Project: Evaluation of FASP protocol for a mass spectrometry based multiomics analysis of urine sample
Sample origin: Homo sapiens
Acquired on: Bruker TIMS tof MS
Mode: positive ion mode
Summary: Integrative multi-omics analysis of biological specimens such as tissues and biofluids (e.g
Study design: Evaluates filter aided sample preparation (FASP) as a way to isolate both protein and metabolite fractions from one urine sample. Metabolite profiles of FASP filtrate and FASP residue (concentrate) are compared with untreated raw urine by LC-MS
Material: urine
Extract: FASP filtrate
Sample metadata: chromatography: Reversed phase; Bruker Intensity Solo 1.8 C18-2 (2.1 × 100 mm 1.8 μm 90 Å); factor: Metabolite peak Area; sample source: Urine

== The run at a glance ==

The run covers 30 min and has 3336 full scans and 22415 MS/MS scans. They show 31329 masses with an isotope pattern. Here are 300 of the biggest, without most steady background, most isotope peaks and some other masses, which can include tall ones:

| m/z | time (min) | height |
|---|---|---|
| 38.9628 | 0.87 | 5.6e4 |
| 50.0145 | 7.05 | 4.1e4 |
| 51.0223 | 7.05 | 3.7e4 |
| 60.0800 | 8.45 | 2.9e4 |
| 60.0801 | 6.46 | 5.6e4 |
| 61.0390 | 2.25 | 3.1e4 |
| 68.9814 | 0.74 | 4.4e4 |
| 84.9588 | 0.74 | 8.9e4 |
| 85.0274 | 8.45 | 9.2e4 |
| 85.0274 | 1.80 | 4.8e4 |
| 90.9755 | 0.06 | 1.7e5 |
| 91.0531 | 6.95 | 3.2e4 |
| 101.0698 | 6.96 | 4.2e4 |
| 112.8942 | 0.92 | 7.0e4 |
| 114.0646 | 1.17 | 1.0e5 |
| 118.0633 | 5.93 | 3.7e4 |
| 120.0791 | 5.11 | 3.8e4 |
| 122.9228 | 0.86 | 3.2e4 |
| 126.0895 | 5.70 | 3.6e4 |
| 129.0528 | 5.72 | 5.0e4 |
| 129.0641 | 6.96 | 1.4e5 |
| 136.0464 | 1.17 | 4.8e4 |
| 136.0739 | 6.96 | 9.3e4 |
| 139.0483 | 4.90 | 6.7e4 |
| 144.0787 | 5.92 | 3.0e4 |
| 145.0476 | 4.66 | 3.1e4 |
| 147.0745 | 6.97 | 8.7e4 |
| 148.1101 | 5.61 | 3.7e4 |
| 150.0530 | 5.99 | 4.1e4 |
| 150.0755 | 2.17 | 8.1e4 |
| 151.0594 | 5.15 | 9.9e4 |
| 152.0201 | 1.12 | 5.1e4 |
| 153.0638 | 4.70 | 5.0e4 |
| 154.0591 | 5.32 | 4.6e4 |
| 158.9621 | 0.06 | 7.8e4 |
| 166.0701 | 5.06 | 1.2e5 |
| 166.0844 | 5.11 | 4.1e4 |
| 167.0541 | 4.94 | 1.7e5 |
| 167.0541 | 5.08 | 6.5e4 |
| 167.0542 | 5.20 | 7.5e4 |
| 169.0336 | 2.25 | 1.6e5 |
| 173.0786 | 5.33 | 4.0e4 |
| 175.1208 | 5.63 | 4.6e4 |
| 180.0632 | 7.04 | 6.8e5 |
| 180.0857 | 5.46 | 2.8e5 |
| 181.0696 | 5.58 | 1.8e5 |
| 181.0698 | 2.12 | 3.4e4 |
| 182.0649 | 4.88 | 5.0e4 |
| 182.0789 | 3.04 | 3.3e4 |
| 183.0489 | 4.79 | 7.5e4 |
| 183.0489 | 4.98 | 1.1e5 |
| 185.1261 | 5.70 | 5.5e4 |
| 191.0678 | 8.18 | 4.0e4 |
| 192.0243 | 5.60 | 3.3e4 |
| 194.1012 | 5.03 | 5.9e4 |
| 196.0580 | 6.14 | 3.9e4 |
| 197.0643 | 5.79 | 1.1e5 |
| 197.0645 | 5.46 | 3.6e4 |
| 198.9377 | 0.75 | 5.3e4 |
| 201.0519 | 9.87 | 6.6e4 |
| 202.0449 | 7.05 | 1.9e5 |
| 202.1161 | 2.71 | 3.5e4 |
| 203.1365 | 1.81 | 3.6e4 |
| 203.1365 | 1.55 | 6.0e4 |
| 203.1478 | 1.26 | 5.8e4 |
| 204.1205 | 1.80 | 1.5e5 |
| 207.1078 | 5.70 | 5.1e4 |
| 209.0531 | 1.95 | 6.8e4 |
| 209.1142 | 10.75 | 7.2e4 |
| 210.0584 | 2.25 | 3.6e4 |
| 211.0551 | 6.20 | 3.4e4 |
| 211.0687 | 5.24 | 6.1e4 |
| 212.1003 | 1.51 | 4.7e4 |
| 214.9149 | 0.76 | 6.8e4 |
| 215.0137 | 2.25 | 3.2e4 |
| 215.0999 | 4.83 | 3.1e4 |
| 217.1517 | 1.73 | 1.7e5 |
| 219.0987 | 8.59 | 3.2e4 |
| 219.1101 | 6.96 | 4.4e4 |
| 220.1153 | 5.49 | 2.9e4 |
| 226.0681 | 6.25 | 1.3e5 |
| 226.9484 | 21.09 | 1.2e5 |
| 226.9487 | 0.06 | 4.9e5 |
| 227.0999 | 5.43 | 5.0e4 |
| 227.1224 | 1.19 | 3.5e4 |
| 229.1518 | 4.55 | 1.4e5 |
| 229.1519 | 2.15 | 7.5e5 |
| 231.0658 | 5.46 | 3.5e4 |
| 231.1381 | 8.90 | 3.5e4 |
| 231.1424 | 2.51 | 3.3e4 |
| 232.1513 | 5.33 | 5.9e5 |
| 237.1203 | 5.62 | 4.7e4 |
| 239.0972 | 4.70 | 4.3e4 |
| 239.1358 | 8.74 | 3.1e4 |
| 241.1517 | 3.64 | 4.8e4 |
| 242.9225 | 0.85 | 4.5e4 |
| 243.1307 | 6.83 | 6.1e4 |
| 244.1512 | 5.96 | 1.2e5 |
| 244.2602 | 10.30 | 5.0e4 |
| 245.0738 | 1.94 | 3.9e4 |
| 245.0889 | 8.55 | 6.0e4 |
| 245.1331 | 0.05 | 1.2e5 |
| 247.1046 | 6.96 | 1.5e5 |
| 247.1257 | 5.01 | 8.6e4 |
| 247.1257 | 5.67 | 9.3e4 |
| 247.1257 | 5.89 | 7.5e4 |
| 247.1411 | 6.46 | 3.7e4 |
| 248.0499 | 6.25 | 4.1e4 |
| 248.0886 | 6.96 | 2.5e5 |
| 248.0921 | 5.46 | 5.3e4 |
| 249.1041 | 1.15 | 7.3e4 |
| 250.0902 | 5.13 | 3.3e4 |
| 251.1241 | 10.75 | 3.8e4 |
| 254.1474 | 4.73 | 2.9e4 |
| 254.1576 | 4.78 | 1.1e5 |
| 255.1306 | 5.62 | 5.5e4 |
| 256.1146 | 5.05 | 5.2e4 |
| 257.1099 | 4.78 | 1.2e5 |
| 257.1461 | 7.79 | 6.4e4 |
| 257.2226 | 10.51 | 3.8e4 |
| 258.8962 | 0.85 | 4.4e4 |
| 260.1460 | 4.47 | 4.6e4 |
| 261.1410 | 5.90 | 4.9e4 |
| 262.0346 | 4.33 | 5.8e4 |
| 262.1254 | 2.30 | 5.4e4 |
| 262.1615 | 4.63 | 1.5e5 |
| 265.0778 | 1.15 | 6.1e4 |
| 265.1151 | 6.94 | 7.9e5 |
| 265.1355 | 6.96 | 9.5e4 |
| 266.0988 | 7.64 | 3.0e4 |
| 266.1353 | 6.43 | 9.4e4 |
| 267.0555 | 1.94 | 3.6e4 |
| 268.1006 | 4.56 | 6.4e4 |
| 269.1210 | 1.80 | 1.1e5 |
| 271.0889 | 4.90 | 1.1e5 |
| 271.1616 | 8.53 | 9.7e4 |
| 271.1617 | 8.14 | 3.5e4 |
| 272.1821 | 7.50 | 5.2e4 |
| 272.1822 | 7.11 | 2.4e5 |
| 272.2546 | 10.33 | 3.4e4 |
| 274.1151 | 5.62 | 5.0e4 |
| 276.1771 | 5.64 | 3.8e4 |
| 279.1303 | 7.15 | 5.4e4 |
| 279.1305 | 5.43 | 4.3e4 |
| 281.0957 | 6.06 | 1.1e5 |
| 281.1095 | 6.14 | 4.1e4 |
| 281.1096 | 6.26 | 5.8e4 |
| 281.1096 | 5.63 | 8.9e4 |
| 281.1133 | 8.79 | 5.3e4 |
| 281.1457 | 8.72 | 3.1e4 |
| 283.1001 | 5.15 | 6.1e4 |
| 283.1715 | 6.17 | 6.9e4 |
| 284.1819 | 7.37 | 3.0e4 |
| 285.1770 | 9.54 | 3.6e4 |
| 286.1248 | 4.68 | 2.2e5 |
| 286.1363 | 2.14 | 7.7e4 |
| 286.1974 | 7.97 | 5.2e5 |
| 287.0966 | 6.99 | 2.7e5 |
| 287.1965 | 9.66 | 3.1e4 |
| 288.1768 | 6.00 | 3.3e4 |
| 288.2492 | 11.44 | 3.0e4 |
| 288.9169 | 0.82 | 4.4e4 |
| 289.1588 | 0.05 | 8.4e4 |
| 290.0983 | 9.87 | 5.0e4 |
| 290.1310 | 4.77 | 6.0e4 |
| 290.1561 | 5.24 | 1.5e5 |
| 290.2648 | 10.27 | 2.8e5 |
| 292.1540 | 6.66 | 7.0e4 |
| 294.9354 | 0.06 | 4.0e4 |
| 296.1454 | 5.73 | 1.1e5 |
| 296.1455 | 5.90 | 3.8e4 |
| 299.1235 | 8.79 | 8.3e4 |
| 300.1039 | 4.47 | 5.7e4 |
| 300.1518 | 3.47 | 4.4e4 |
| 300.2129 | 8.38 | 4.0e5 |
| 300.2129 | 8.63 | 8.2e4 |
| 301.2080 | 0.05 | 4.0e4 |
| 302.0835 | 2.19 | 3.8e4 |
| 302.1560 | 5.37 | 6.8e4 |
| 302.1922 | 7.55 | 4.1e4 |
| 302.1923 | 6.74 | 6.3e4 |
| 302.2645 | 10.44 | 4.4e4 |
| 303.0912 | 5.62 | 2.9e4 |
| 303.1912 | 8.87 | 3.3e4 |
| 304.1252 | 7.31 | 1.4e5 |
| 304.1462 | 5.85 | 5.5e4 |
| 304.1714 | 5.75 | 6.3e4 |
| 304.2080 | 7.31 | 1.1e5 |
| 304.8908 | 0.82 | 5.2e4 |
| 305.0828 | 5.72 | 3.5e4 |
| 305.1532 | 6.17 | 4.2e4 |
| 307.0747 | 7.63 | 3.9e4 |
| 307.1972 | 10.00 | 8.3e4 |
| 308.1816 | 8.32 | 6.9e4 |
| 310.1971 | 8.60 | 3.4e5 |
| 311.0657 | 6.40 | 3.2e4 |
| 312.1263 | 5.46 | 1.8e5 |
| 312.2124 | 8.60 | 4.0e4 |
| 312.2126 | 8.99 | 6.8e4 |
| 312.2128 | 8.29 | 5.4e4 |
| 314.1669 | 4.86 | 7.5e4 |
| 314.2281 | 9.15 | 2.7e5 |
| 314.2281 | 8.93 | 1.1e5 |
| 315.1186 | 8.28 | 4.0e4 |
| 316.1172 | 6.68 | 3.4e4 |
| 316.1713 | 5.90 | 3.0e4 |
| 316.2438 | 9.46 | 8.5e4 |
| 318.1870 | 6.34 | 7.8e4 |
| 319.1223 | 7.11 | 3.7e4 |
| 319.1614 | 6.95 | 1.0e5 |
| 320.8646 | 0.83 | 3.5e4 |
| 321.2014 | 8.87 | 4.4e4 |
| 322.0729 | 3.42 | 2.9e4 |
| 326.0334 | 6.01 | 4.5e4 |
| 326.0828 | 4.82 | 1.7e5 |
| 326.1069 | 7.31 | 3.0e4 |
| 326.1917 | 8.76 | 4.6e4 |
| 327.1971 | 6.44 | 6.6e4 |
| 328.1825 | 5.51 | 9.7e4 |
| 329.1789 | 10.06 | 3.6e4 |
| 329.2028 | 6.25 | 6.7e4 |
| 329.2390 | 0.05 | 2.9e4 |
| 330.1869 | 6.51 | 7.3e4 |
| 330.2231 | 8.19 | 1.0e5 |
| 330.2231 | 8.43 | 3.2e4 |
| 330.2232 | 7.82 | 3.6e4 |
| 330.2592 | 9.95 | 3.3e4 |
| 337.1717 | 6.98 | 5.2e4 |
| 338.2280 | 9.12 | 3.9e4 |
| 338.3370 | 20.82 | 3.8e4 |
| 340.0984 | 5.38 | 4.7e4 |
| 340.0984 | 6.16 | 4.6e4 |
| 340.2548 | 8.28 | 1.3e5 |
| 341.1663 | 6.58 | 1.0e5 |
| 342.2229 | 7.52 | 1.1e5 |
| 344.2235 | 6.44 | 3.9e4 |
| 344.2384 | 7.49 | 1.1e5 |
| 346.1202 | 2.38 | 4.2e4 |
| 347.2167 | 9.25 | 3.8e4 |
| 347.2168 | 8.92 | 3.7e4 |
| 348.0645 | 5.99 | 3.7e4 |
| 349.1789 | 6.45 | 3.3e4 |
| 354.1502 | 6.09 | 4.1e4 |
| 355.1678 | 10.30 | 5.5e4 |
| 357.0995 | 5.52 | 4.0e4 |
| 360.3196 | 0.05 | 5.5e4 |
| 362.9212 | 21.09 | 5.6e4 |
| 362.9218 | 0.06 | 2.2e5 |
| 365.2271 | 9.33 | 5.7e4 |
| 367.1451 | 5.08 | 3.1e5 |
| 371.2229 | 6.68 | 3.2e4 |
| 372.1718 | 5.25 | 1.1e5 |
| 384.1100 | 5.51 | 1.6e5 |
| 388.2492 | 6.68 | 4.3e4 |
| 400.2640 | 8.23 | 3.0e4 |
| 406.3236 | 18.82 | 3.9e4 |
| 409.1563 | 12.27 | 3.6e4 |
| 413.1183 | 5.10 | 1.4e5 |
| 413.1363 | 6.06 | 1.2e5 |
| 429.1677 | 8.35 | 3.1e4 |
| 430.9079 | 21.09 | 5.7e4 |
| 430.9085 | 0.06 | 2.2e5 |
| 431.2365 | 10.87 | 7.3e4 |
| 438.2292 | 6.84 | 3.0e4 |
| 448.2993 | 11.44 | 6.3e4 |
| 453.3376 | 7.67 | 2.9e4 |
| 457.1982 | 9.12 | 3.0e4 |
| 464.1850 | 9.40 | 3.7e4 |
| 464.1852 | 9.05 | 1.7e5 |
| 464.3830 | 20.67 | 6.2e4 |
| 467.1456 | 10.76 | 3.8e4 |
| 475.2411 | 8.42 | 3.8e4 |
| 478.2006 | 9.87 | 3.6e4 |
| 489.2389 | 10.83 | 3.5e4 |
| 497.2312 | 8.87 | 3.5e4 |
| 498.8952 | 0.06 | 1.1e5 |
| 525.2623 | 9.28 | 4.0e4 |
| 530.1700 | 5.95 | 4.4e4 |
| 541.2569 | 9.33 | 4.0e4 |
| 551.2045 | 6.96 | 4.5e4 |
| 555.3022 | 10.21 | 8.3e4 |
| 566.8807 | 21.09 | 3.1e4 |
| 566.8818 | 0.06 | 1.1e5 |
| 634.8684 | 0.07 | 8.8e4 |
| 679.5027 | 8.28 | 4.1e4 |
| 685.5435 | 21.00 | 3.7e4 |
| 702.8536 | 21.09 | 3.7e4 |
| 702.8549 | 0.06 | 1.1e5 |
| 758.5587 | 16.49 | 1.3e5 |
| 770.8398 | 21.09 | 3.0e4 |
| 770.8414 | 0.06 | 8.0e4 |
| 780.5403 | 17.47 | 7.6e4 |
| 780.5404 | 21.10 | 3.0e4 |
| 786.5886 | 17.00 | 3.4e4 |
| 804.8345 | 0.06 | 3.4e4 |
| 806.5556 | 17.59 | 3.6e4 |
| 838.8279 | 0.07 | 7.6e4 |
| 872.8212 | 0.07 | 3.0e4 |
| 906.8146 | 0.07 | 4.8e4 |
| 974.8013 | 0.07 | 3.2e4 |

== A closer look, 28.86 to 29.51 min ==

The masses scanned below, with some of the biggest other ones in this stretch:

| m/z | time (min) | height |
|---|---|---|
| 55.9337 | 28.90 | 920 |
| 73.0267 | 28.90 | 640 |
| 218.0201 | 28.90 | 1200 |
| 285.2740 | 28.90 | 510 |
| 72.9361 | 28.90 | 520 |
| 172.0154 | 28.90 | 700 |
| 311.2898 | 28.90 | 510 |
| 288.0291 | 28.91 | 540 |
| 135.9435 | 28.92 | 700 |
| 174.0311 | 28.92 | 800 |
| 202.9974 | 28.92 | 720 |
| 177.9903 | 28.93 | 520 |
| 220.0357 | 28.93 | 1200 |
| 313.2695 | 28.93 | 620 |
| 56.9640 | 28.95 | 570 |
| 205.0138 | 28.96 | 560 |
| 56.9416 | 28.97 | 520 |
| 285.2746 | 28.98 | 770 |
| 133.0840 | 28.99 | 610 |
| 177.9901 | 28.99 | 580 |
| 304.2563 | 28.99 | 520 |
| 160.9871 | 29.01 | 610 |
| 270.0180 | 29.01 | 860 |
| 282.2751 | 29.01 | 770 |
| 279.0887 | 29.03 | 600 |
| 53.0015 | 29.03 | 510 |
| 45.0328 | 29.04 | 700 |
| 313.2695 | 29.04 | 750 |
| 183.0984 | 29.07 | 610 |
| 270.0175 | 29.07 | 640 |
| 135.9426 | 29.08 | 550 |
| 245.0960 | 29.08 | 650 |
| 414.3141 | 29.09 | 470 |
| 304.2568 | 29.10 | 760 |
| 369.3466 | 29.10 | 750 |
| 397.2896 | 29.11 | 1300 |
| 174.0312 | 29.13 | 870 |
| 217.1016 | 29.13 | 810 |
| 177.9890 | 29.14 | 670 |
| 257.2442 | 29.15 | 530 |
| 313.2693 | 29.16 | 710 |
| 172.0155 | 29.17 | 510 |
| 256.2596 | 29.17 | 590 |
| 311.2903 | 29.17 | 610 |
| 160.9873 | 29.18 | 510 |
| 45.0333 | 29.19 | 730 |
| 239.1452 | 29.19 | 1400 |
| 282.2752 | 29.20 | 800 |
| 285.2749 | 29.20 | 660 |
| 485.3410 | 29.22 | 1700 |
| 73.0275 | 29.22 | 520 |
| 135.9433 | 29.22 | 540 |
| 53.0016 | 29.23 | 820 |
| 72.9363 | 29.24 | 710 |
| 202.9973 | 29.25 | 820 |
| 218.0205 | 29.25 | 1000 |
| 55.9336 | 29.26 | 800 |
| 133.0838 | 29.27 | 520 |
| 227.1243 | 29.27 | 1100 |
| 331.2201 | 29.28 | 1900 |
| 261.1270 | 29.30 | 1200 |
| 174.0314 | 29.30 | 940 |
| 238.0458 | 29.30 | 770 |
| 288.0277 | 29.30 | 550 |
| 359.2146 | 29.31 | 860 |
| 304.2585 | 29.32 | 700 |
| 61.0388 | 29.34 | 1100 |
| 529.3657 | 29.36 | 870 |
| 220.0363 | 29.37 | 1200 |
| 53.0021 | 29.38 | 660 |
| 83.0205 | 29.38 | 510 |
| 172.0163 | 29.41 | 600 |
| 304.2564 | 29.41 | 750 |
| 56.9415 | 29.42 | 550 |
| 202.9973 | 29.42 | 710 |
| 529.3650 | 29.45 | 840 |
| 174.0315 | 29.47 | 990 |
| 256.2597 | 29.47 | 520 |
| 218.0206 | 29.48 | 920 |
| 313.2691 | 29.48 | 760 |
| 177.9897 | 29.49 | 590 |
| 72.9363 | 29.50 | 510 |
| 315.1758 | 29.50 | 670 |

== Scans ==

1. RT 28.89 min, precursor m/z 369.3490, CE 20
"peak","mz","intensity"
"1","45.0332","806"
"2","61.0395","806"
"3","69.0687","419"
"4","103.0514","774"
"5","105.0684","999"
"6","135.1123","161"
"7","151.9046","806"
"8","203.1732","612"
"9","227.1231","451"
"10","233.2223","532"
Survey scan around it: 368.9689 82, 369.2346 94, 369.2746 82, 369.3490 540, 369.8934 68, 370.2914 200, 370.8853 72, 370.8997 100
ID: Ranked ion formulas (unconfirmed): C22H45N2O2+, score 0.14. Small ions: 69.0687 C5H9+, 45.0332 C2H5O+.

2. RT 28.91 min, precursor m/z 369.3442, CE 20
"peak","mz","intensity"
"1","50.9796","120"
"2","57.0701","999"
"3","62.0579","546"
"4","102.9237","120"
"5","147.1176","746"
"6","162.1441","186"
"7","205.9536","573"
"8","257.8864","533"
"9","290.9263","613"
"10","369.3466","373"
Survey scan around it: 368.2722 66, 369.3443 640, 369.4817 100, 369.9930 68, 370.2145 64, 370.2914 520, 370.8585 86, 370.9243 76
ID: Small ions: 62.0579 C2H8NO+, 57.0701 C4H9+.

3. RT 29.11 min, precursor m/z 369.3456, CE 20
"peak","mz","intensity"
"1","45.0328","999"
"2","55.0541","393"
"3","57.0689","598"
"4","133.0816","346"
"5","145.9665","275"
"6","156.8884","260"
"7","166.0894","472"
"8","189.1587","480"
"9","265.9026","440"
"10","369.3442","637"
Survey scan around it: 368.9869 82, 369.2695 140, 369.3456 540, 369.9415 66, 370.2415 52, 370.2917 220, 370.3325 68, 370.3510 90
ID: Ranked ion formulas (unconfirmed): C22H45N2O2+, score 0.29. Small ions: 57.0689 C4H9+, 55.0541 C4H7+, 45.0328 C2H5O+.

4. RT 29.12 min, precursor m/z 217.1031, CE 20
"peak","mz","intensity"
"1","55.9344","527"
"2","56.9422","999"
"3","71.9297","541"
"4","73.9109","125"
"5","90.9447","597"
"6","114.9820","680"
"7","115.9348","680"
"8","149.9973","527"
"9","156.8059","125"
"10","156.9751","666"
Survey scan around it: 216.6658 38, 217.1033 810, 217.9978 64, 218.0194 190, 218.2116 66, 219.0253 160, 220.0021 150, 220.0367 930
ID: Likely inorganic or metal-containing ion. This scan alone may not settle the call. Estimated probability 0.78.

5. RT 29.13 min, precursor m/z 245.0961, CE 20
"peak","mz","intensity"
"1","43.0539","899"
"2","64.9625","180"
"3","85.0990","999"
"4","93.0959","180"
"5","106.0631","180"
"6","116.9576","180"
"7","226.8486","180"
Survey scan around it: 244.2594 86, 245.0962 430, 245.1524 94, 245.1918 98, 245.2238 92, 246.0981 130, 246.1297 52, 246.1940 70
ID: Small ions: 85.0990 C6H13+, 43.0539 C3H7+.

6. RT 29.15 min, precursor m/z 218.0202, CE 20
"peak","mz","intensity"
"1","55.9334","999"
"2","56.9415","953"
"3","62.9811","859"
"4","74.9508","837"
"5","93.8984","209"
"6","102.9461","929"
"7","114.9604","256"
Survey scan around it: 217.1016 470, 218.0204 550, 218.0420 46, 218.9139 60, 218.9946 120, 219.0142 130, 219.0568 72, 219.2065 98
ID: Likely inorganic or metal-containing ion. Estimated probability 0.65.

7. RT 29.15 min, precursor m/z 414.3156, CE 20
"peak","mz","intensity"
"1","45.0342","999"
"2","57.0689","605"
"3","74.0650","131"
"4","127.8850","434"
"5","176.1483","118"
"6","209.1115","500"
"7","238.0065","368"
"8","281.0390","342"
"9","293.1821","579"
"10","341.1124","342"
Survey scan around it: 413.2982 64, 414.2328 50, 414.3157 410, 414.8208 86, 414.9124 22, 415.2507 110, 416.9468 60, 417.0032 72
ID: Small ions: 57.0689 C4H9+, 45.0342 C2H5O+.

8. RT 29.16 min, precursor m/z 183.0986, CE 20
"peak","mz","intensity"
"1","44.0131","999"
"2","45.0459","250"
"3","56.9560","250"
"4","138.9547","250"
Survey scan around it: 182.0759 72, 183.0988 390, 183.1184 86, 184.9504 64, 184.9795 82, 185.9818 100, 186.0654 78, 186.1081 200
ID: Best ion formula, uncertain: C6H11N6O+. Estimated probability 0.60.
Structure candidates for C6H10N6O [M+H]+, most likely first:
  dacarbazine, CN(C)N=Nc1[nH]cnc1C(N)=O, p=0.43
  other, p=0.57
Assigned peaks:
  44.0131 = CH2NO+ (C5H9N5 lost)

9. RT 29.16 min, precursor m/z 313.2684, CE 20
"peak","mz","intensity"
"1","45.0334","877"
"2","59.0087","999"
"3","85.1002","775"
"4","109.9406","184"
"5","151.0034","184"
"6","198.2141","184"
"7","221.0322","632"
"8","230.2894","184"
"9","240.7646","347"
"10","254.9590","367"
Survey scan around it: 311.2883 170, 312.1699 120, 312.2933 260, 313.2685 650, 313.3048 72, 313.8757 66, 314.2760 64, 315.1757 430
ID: Small ions: 85.1002 C6H13+, 45.0334 C2H5O+.

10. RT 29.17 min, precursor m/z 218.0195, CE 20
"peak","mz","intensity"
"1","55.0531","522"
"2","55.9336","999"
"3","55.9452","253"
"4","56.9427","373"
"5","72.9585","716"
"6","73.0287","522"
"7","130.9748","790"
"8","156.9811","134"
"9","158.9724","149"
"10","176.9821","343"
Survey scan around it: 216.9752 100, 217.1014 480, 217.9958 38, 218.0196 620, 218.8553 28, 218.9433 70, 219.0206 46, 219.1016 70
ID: Likely inorganic or metal-containing ion. Estimated probability 0.65.

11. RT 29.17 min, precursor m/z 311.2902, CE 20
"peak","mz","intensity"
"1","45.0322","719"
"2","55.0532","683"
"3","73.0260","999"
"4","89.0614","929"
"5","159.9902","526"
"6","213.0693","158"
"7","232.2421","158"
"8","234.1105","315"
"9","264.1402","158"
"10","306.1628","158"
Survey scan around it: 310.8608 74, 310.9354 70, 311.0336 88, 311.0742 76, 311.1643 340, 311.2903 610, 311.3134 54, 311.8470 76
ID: Small ions: 55.0532 C4H7+, 45.0322 C2H5O+. The spectrum may be mixed.

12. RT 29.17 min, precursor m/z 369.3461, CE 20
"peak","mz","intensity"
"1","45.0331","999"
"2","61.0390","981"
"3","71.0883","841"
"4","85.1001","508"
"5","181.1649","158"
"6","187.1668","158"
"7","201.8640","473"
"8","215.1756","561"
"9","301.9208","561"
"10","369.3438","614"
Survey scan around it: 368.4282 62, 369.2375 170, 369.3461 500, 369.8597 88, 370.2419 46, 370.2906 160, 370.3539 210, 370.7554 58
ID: Small ions: 85.1001 C6H13+, 45.0331 C2H5O+.

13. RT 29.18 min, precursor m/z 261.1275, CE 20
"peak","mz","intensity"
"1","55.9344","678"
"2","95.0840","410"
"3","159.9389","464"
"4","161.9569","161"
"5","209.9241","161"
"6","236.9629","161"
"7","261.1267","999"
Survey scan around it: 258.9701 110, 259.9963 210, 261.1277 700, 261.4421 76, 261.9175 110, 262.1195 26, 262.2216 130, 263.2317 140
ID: Best ion formula, uncertain: C10H22NaO6+. Another ion of the same compound would help confirm this. Much of the strong signal is not assigned to this ion.

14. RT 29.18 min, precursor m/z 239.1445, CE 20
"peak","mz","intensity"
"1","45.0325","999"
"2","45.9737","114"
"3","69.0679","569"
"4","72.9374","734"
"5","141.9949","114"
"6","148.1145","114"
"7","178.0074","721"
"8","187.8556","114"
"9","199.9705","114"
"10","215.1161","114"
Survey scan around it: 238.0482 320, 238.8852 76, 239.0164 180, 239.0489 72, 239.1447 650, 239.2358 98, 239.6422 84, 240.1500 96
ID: Composition C10H23O6+; not identified further. This scan alone may not settle the call. Much of the strong signal is not assigned to this ion.

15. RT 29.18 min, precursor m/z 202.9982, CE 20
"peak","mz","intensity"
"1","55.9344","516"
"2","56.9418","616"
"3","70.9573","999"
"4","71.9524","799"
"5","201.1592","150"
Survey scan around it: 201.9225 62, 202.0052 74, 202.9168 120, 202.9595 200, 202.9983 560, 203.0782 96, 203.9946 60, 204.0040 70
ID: Likely inorganic or metal-containing ion. Estimated probability 0.80.

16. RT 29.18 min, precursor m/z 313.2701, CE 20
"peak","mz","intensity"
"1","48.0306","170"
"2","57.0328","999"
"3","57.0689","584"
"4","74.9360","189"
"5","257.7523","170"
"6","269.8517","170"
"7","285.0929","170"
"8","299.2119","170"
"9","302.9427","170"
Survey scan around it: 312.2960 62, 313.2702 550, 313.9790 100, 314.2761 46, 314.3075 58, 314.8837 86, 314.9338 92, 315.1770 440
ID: Ranked ion formulas (unconfirmed): C19H37O3+, score 0.20. Small ions: 57.0689 C4H9+, 57.0328 C3H5O+.

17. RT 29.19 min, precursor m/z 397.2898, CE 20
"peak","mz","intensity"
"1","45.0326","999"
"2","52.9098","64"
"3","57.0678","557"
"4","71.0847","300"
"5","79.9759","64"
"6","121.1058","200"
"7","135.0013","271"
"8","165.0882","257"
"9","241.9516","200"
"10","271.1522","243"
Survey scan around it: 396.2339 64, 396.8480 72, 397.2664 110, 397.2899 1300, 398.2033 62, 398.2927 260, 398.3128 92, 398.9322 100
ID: Ranked ion formulas (unconfirmed): C23H41O5+, score 0.31. Small ions: 71.0847 C5H11+, 57.0678 C4H9+, 45.0326 C2H5O+.

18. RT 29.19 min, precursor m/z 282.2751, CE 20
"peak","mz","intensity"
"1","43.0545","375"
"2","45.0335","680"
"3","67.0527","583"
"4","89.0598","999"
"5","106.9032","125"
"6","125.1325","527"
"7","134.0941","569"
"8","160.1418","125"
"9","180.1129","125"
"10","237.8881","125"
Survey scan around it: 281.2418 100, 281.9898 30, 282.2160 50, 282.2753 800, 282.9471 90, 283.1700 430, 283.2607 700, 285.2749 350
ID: Composition C18H36NO+; not identified further. This scan alone may not settle the call. Estimated probability 0.94.
Assigned peaks:
  125.1325 = C9H17+ (C9H19NO lost)
  67.0527 = C5H7+
  45.0335 = C2H5O+
  43.0545 = C3H7+

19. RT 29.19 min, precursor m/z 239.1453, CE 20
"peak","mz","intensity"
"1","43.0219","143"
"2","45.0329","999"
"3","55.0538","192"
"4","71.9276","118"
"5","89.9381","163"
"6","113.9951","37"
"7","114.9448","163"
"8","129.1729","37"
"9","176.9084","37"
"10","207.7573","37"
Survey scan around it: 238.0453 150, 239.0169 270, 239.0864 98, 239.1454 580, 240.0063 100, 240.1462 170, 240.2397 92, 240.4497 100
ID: Small ions: 55.0538 C4H7+, 45.0329 C2H5O+.

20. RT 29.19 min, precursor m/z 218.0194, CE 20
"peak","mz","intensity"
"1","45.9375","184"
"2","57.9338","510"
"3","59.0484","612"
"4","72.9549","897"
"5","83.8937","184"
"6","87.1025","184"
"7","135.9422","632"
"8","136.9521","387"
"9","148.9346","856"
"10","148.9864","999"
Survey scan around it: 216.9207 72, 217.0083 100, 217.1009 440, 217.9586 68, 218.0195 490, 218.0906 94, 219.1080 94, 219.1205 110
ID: Likely inorganic or metal-containing ion. Estimated probability 0.65.

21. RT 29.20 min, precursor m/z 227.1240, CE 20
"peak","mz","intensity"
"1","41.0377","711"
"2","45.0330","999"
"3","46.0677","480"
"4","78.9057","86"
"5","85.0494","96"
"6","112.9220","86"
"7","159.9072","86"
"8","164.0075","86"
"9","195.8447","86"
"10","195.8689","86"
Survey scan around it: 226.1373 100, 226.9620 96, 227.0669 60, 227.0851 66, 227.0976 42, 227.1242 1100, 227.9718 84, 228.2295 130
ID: Best ion formula, uncertain: C12H19O4+. This scan alone may not settle the call. Estimated probability 0.86.
Structure candidates for C12H18O4 [M+H]+, most likely first:
  Dibutyl squarate, CCCCOc1c(OCCCC)c(=O)c1=O, p=0.20
  CCCCOC(=O)C1=CC(=O)CC(C)(C)O1, p=0.03
  other, p=0.77
Assigned peaks:
  45.0330 = C2H5O+ (C10H14O3 lost)
  41.0377 = C3H5+ (C9H14O4 lost)

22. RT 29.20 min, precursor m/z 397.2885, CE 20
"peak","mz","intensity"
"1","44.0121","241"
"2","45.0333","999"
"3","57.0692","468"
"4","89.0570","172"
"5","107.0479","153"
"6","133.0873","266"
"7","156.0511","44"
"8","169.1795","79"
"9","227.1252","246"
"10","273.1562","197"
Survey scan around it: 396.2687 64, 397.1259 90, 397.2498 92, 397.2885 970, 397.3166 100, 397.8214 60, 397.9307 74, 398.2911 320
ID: Small ions: 57.0692 C4H9+, 45.0333 C2H5O+.

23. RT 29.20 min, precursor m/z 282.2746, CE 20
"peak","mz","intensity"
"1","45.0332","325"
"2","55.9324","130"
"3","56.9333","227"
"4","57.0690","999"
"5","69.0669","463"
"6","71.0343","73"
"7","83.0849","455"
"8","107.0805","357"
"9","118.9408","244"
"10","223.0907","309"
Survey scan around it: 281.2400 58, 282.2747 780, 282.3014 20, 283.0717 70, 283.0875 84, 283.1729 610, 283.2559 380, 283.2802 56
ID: Best ion formula, uncertain: C18H36NO+. This scan alone may not settle the call. Estimated probability 0.86.
Assigned peaks:
  83.0849 = C6H11+ (C12H25NO lost)
  57.0690 = C4H9+
  45.0332 = C2H5O+

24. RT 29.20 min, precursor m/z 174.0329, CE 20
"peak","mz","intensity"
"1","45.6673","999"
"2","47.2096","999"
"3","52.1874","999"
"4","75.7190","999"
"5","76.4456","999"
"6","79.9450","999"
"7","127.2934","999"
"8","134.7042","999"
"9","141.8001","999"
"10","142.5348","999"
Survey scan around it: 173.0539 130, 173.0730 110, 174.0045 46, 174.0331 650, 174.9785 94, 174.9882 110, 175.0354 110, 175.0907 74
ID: Best ion formula, uncertain: C5H8N3O2S+. This scan alone may not settle the call. Much of the strong signal is not assigned to this ion.

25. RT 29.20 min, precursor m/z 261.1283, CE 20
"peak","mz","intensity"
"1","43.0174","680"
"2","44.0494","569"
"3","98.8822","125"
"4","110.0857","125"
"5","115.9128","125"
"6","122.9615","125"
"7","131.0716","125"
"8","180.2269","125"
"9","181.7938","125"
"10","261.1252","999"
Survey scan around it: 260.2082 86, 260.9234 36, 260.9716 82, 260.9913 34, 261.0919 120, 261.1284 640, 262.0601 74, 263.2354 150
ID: Small ions: 44.0494 C2H6N+, 43.0174 C2H3O+.

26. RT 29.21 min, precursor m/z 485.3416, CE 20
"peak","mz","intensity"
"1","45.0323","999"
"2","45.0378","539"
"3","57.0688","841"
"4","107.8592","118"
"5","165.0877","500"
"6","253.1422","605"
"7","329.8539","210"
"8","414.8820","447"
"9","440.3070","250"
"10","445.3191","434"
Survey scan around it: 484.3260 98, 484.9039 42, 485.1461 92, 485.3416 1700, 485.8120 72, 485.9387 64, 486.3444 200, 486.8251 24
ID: Small ions: 57.0688 C4H9+, 45.0323 C2H5O+.

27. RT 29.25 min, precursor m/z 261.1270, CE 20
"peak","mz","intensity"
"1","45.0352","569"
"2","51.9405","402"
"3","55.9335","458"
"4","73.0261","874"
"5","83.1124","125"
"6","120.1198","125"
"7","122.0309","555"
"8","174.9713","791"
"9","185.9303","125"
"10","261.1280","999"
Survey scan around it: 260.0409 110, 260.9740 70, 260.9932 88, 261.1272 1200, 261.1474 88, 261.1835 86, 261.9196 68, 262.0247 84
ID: Small ions: 73.0261 C3H5O2+, 45.0352 C2H5O+.

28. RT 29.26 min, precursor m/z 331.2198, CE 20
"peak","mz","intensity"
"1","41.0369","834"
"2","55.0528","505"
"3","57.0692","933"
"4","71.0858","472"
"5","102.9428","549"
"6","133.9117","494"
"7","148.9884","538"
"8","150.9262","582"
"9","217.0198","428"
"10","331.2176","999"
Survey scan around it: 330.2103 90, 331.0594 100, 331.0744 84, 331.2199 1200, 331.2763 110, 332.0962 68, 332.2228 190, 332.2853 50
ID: Small ions: 71.0858 C5H11+, 57.0692 C4H9+, 55.0528 C4H7+, 41.0369 C3H5+.

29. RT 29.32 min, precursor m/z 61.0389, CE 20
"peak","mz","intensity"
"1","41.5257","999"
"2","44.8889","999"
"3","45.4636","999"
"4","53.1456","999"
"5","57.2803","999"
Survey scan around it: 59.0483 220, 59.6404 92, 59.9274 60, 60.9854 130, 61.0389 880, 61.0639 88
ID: Best ion formula, uncertain: CH5N2O+. This scan alone may not settle the call. Much of the strong signal is not assigned to this ion.

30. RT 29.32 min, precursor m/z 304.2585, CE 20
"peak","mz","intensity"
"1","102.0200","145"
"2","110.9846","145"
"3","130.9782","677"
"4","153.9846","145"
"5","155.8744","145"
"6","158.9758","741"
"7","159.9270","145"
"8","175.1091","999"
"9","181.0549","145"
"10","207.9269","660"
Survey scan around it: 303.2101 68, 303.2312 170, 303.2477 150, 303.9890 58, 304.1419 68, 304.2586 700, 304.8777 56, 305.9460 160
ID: Best ion formula, uncertain: C18H35NNaO+. Another ion of the same compound would help confirm this. Much of the strong signal is not assigned to this ion.

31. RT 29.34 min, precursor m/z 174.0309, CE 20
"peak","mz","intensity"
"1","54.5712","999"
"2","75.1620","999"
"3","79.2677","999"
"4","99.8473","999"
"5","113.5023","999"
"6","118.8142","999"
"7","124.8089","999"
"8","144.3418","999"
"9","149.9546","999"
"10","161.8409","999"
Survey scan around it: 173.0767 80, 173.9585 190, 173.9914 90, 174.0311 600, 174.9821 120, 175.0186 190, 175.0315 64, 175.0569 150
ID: Best ion formula, uncertain: C5H8N3O2S+. This scan alone may not settle the call. Much of the strong signal is not assigned to this ion.

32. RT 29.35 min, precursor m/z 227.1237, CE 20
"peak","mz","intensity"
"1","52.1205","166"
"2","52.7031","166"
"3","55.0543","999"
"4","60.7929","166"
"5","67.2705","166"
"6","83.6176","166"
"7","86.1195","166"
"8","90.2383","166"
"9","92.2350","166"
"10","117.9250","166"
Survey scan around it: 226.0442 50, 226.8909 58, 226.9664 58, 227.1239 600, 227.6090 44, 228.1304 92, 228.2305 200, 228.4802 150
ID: Best ion formula, uncertain: C12H19O4+. This scan alone may not settle the call. Much of the strong signal is not assigned to this ion.

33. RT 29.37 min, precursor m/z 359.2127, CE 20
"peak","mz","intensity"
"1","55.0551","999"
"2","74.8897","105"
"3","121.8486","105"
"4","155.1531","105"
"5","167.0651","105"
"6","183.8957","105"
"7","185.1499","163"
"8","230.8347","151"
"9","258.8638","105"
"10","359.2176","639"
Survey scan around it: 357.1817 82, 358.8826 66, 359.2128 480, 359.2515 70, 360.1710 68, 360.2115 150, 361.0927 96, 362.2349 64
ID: Small ions: 155.1531 C9H19N2+, 55.0551 C4H7+.

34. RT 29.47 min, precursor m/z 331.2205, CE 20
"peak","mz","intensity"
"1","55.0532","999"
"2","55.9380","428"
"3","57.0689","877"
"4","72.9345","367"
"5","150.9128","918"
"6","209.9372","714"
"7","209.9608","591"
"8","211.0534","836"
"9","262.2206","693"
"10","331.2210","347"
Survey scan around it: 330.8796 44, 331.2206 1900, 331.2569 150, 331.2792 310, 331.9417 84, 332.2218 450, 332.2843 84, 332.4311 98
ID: Small ions: 57.0689 C4H9+, 55.0532 C4H7+.

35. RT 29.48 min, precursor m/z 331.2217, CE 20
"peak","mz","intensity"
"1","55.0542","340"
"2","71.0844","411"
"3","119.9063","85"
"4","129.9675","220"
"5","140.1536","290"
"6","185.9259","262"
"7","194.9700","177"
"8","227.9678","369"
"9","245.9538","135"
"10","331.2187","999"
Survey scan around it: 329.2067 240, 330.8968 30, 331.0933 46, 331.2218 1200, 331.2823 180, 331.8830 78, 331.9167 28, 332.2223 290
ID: Small ions: 71.0844 C5H11+, 55.0542 C4H7+.

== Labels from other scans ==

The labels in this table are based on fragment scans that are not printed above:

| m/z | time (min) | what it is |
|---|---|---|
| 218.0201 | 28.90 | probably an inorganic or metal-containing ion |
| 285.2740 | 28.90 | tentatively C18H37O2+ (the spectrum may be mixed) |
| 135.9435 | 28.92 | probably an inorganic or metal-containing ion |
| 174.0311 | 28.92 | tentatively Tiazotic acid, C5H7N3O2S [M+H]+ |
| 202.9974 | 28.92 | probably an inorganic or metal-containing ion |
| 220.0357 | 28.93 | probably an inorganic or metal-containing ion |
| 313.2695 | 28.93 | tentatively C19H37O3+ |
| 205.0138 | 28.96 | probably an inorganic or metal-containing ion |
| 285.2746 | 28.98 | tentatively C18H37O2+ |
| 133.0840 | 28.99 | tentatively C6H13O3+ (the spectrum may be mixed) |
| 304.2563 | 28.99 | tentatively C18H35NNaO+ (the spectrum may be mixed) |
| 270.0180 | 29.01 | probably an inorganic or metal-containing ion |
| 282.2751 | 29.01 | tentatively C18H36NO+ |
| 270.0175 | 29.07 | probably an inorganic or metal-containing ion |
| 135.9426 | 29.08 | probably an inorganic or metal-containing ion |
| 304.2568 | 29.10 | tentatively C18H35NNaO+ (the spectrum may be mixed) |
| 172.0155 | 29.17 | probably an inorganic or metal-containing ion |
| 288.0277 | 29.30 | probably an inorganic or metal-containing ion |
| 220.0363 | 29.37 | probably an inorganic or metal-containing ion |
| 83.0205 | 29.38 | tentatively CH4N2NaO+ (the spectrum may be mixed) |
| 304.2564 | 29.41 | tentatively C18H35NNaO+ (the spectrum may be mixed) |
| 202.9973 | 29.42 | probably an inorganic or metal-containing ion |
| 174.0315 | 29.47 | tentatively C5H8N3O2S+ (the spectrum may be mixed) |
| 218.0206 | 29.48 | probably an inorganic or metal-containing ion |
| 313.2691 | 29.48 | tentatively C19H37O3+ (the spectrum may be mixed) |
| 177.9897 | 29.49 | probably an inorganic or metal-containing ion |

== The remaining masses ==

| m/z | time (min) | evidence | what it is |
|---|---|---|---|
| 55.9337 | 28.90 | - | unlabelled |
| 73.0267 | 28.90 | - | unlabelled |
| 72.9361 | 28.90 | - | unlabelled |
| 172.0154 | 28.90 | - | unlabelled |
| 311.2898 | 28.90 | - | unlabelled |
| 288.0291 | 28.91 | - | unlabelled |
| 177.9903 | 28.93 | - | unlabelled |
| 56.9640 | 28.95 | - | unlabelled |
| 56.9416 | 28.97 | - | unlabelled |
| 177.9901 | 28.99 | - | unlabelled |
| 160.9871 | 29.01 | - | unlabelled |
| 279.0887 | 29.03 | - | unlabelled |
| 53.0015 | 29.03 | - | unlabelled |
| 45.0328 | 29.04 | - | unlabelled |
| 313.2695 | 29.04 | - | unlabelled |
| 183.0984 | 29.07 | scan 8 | tentatively C6H11N6O+ |
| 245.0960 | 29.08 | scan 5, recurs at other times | unlabelled (perhaps background, or a peak's tail) |
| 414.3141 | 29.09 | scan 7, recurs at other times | unlabelled (perhaps background, or a peak's tail) |
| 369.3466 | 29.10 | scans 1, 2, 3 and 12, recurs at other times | unlabelled (perhaps background, or a peak's tail) |
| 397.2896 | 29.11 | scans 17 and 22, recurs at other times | unlabelled (perhaps background, or a peak's tail) |
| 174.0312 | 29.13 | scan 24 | tentatively C5H8N3O2S+ (the spectrum may be mixed) |
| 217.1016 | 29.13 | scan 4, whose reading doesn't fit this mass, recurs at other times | unlabelled (perhaps background, or a peak's tail) |
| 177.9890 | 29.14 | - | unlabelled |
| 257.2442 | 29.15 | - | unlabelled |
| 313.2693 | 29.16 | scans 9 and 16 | unlabelled |
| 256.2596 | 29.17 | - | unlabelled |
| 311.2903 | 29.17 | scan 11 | unlabelled |
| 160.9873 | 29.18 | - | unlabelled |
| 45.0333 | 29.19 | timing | probably an in-source fragment of the molecule that gives 282.2752 (C18H36NO+) |
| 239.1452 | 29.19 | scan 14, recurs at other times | probably C10H23O6+ (the spectrum may be mixed) (perhaps background, or a peak's tail) |
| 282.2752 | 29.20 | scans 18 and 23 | probably C18H36NO+ |
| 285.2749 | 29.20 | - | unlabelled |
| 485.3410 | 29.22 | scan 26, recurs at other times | unlabelled (perhaps background, or a peak's tail) |
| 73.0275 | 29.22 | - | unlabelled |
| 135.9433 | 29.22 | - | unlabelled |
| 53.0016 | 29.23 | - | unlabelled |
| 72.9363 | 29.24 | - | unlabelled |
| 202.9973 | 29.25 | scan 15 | probably an inorganic or metal-containing ion |
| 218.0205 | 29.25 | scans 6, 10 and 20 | probably an inorganic or metal-containing ion |
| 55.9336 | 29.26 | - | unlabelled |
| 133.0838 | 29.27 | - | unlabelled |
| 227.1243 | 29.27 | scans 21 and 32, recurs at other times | tentatively C12H19O4+ (perhaps background, or a peak's tail) |
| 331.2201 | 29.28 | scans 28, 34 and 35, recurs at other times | unlabelled (perhaps background, or a peak's tail) |
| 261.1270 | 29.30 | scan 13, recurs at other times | tentatively C10H22NaO6+ (the spectrum may be mixed) (perhaps background, or a peak's tail) |
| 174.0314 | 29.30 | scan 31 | tentatively C5H8N3O2S+ (the spectrum may be mixed) |
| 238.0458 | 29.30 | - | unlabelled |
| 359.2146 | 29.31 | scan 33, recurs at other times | unlabelled (perhaps background, or a peak's tail) |
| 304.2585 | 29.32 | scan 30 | tentatively C18H35NNaO+ (the spectrum may be mixed) |
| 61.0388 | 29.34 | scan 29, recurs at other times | tentatively CH5N2O+ (the spectrum may be mixed) (perhaps background, or a peak's tail) |
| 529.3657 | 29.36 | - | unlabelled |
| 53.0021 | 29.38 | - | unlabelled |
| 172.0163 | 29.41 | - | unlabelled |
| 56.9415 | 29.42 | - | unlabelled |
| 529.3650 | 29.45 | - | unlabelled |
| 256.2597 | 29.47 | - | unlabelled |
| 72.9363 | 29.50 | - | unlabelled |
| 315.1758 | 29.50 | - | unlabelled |